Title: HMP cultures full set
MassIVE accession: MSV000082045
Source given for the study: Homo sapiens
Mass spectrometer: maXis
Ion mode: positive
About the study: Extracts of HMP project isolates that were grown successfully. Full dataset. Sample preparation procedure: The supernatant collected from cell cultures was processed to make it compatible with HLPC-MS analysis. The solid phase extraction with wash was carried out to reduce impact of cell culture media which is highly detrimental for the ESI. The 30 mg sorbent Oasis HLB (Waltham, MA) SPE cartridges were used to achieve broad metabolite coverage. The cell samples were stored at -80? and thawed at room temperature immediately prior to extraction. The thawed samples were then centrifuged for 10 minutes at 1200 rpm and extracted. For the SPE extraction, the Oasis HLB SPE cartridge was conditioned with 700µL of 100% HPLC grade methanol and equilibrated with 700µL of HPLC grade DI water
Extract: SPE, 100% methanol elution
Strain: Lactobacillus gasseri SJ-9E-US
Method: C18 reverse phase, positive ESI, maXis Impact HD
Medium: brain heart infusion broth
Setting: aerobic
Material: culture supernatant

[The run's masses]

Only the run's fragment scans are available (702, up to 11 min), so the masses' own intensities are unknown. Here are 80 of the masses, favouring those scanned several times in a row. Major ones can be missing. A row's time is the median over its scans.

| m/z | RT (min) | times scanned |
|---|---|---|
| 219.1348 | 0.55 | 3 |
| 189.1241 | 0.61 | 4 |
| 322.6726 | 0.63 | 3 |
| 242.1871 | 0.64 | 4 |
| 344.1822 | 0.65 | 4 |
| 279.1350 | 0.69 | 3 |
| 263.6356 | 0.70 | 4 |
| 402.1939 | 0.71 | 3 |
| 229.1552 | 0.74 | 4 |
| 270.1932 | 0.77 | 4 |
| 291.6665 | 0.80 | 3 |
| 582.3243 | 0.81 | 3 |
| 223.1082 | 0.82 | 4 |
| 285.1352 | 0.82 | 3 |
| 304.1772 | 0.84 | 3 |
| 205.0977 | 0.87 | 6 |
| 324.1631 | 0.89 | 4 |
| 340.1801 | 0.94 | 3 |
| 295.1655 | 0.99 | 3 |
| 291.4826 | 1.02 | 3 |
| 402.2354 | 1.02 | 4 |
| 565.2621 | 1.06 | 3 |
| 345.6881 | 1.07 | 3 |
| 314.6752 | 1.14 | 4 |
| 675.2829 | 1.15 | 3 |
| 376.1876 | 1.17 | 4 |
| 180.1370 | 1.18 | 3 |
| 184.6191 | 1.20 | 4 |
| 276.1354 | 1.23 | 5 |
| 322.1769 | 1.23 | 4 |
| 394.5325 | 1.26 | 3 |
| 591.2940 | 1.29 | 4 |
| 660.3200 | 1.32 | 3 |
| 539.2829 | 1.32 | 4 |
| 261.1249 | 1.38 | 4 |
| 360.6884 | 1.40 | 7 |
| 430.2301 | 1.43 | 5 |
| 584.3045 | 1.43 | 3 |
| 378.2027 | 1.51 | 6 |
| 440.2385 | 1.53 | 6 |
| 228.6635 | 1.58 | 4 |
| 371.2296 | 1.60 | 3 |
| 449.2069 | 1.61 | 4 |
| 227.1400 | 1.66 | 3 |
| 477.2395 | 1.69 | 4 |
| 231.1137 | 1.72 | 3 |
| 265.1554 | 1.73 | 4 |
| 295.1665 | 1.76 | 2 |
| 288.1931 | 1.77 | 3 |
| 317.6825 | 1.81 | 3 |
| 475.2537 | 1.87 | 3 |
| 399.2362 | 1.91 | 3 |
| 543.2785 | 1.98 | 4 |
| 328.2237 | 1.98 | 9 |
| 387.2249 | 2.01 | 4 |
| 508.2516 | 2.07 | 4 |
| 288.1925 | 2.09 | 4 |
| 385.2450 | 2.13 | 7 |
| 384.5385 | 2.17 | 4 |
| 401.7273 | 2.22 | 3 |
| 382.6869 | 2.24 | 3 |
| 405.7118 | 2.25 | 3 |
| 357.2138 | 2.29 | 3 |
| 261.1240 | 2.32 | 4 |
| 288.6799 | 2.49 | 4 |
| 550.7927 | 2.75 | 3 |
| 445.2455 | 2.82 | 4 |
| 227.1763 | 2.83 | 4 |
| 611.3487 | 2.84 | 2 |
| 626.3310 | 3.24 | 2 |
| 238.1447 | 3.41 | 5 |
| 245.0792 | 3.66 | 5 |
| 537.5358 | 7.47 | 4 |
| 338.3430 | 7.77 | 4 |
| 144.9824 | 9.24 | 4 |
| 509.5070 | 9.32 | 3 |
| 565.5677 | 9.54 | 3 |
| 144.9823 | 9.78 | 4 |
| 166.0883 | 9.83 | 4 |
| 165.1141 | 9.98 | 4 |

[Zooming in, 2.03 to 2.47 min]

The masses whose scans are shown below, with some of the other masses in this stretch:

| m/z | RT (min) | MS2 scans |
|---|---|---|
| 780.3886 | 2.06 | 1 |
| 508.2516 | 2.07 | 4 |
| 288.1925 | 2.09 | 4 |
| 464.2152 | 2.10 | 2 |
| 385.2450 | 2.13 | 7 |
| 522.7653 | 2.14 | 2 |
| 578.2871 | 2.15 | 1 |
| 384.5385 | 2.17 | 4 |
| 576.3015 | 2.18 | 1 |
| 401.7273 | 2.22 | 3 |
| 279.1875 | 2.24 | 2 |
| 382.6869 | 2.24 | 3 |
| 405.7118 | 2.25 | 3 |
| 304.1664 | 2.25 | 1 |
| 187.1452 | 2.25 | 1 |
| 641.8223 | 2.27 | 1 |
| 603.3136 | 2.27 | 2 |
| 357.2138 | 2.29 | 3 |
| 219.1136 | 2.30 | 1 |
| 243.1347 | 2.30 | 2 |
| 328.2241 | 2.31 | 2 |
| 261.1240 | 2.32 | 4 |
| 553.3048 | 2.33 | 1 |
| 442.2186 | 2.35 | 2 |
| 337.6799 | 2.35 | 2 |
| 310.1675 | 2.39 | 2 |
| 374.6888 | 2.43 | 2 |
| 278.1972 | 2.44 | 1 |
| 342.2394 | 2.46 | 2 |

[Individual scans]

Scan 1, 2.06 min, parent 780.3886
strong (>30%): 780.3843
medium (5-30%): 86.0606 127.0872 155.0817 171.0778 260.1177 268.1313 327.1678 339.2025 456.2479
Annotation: Ion C34H54N9O12+, likely [M+H]+ of C34H53N9O12; structure open. This scan alone may not settle the call.
Fragment ions: 780.3843 = C34H54N9O12+ (precursor) | 260.1177 = C17H14N3+ | 171.0778 = C7H11N2O3+ | 155.0817 = C7H11N2O2+ | 127.0872 = C6H11N2O+ | 86.0606 = C4H8NO+

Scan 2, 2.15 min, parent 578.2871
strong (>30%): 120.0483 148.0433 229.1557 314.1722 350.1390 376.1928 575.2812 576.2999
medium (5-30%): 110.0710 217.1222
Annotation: Ion C24H44N5O9S+, likely [M+H]+ of C24H43N5O9S; structure open.
Candidates for C24H43N5O9S [M+H]+, with the chance of each: CC(C)CC(NC(=O)C1CCCN1C(=O)C(CCS(C)=O)NC(=O)C(NC(=O)C(N)C(C)O)C(C)O)C(=O)O (in silico): 7% | CCC(C)C(NC(=O)C1CCCN1C(=O)C(CCS(C)=O)NC(=O)C(NC(=O)C(N)C(C)O)C(C)O)C(=O)O (in silico): 3% | not listed: 90%
Fragment ions: 350.1390 = C13H24N3O6S+ | 314.1722 = C14H24N3O5+ | 229.1557 = C11H21N2O3+ | 217.1222 = C14H17O2+ | 148.0433 = C5H10NO2S+ | 120.0483 = C4H10NOS+ | 110.0710 = C5H8N3+

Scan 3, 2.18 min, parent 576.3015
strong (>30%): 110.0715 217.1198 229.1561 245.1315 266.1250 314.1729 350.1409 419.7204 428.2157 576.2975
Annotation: No confident match or formula.

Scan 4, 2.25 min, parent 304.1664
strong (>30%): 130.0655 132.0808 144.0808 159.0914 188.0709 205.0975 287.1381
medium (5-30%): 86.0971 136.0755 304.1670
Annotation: Tentatively tryptophylvaline, CC(C)C(NC(=O)C(N)Cc1c[nH]c2ccccc12)C(=O)O or a related isomer (C16H21N3O3, [M+H]+).
Fragment ions: 304.1670 = C16H22N3O3+ (precursor) | 287.1381 = C16H19N2O3+ loss of NH3 | 205.0975 = C11H13N2O2+ loss of C5H9NO | 188.0709 = C11H10NO2+ | 159.0914 = C10H11N2+ | 144.0808 = C10H10N+ | 136.0755 = C8H10NO+ | 132.0808 = C9H10N+ | 130.0655 = C9H8N+ | 86.0971 = C5H12N+

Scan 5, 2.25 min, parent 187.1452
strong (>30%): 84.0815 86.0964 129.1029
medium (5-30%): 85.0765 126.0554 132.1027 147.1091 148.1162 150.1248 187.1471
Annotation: Composition C9H19N2O2+; not identified further. This scan alone may not settle the call.
Fragment ions: 132.1027 = C6H14NO2+ loss of C3H5N | 129.1029 = C6H13N2O+ loss of C3H6O | 86.0964 = C5H12N+ | 85.0765 = C4H9N2+ | 84.0815 = C5H10N+

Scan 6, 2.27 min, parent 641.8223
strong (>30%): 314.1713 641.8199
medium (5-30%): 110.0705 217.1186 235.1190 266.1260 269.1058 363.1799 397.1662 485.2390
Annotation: Unassigned.

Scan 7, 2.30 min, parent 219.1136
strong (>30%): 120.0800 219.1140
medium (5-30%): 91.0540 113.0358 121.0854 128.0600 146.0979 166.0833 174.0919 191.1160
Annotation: Ion C12H15N2O2+, likely [M+H]+ of C12H14N2O2; structure open. Likely class: Carboxylic acids and derivatives. This scan alone may not settle the call.
Candidates for C12H14N2O2 [M+H]+, with the chance of each: Cyclo(L-Phe-Ala), CC1NC(=O)C(Cc2ccccc2)NC1=O: 47% | not listed: 53%
Fragment ions: 219.1140 = C12H15N2O2+ (precursor) | 174.0919 = C11H12NO+ loss of CH3NO | 146.0979 = C10H12N+ loss of C2H3NO2 | 113.0358 = C4H5N2O2+ | 91.0540 = C7H7+

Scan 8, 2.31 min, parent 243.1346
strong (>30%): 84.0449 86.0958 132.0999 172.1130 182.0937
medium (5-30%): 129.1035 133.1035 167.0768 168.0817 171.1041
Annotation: Tentative composition C11H19N2O4+. Some main peaks are unassigned, so the spectrum may be mixed.

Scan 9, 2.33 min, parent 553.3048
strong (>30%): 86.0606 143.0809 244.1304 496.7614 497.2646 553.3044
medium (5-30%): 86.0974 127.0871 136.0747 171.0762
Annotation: Small ions: 86.0974 C5H12N+, 86.0606 C4H8NO+. Commonly read as 86.0974 (leucine or isoleucine immonium), though other structures fit.

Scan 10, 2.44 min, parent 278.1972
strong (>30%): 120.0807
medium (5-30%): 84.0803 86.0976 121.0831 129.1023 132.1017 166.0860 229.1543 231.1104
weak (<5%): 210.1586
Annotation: Small ions: 86.0976 C5H12N+, 84.0803 C5H10N+. Formula candidates: C13H28NO5+ 0.15.

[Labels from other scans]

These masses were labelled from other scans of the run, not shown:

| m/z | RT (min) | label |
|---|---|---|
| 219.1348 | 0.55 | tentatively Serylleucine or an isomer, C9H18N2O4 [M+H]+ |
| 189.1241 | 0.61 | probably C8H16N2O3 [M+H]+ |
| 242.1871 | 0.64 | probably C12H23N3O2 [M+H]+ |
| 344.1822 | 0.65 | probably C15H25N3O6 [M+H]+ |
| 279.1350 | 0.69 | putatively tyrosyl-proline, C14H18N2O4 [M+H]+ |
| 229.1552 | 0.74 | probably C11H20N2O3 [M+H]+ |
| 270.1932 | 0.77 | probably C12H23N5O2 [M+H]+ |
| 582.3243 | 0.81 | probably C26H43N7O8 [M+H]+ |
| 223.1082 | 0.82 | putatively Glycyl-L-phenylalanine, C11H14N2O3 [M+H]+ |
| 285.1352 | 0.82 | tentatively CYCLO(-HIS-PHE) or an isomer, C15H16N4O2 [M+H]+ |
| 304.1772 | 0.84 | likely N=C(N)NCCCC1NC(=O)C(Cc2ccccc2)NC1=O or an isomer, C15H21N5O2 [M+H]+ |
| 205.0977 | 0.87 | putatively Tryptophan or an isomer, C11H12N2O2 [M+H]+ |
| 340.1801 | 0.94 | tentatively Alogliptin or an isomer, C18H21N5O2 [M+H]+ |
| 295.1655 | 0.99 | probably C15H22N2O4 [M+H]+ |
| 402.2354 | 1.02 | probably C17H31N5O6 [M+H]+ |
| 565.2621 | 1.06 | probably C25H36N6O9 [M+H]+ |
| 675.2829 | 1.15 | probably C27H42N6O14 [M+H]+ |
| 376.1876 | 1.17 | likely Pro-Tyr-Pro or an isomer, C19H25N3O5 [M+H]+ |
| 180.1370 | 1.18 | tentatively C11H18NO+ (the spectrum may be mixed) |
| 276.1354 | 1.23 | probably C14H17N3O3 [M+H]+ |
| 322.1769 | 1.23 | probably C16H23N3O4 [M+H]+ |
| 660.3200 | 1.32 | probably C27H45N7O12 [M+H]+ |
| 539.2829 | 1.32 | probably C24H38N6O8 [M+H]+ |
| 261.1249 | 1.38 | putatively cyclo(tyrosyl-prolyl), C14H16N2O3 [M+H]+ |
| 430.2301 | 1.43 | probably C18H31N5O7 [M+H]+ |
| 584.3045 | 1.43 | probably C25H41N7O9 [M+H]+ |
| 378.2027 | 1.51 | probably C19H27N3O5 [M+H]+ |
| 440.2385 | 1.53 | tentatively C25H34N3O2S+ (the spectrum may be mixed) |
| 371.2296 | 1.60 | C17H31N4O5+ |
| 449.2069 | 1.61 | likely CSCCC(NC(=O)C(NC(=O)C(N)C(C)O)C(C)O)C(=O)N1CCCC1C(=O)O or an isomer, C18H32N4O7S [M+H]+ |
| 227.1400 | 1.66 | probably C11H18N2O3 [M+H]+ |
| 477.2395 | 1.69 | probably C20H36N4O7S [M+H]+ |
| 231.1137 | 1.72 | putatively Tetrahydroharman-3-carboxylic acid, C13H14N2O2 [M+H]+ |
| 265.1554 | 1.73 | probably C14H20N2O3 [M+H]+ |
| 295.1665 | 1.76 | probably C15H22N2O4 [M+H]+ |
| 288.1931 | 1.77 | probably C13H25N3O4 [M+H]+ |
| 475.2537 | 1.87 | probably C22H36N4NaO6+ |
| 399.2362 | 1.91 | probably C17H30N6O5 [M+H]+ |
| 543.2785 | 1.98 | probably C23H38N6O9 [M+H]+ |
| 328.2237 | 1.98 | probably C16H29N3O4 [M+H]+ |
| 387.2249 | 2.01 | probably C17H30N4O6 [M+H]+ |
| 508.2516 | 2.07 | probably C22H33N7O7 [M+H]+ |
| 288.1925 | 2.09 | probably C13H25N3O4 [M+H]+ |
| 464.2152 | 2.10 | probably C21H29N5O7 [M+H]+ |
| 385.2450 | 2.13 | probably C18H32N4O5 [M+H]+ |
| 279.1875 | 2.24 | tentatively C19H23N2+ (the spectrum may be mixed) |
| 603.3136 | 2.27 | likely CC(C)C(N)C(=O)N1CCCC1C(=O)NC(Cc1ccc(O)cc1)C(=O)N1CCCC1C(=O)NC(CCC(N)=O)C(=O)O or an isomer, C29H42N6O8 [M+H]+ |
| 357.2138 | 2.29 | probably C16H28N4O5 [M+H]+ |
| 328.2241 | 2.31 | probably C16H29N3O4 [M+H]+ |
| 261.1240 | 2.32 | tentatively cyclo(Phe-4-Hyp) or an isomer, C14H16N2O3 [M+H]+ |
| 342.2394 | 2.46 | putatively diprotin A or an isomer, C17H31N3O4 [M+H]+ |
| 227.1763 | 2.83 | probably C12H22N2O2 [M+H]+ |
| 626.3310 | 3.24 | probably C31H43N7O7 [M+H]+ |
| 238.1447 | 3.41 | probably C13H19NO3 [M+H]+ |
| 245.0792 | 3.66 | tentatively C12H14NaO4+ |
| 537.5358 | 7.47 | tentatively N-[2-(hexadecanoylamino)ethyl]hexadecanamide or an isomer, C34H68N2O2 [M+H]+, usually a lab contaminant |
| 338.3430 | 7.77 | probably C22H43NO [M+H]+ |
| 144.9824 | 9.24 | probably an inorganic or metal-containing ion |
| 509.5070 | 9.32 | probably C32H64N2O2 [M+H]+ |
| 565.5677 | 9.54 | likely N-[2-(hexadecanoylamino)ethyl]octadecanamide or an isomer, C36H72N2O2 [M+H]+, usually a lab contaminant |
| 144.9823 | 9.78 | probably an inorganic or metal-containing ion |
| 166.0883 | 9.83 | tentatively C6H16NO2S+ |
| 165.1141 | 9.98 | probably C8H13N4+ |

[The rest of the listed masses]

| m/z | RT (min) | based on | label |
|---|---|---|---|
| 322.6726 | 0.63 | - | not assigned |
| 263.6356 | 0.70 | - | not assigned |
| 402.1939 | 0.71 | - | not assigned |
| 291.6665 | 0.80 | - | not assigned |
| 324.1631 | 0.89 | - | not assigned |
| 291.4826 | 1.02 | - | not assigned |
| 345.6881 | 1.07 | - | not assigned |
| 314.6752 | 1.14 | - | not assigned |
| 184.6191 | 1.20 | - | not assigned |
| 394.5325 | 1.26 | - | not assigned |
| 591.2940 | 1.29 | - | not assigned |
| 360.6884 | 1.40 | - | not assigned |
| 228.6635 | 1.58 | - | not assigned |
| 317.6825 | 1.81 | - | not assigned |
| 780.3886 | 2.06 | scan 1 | probably C34H53N9O12 [M+H]+ |
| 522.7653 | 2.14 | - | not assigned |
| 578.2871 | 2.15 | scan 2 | probably C24H43N5O9S [M+H]+ |
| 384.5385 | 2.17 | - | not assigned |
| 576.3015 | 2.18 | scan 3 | not assigned |
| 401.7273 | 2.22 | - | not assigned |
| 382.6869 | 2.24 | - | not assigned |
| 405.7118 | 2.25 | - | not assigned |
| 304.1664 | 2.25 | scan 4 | tentatively tryptophylvaline or an isomer, C16H21N3O3 [M+H]+ |
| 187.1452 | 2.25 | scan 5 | probably C9H19N2O2+ |
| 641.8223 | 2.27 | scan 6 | not assigned |
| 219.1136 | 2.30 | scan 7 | probably C12H14N2O2 [M+H]+ |
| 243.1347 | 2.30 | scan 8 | tentatively C11H19N2O4+ (the spectrum may be mixed) |
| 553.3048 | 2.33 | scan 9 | not assigned |
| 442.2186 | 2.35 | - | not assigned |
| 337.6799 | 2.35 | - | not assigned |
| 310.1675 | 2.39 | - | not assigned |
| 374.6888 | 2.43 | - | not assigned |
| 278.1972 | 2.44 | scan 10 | not assigned |
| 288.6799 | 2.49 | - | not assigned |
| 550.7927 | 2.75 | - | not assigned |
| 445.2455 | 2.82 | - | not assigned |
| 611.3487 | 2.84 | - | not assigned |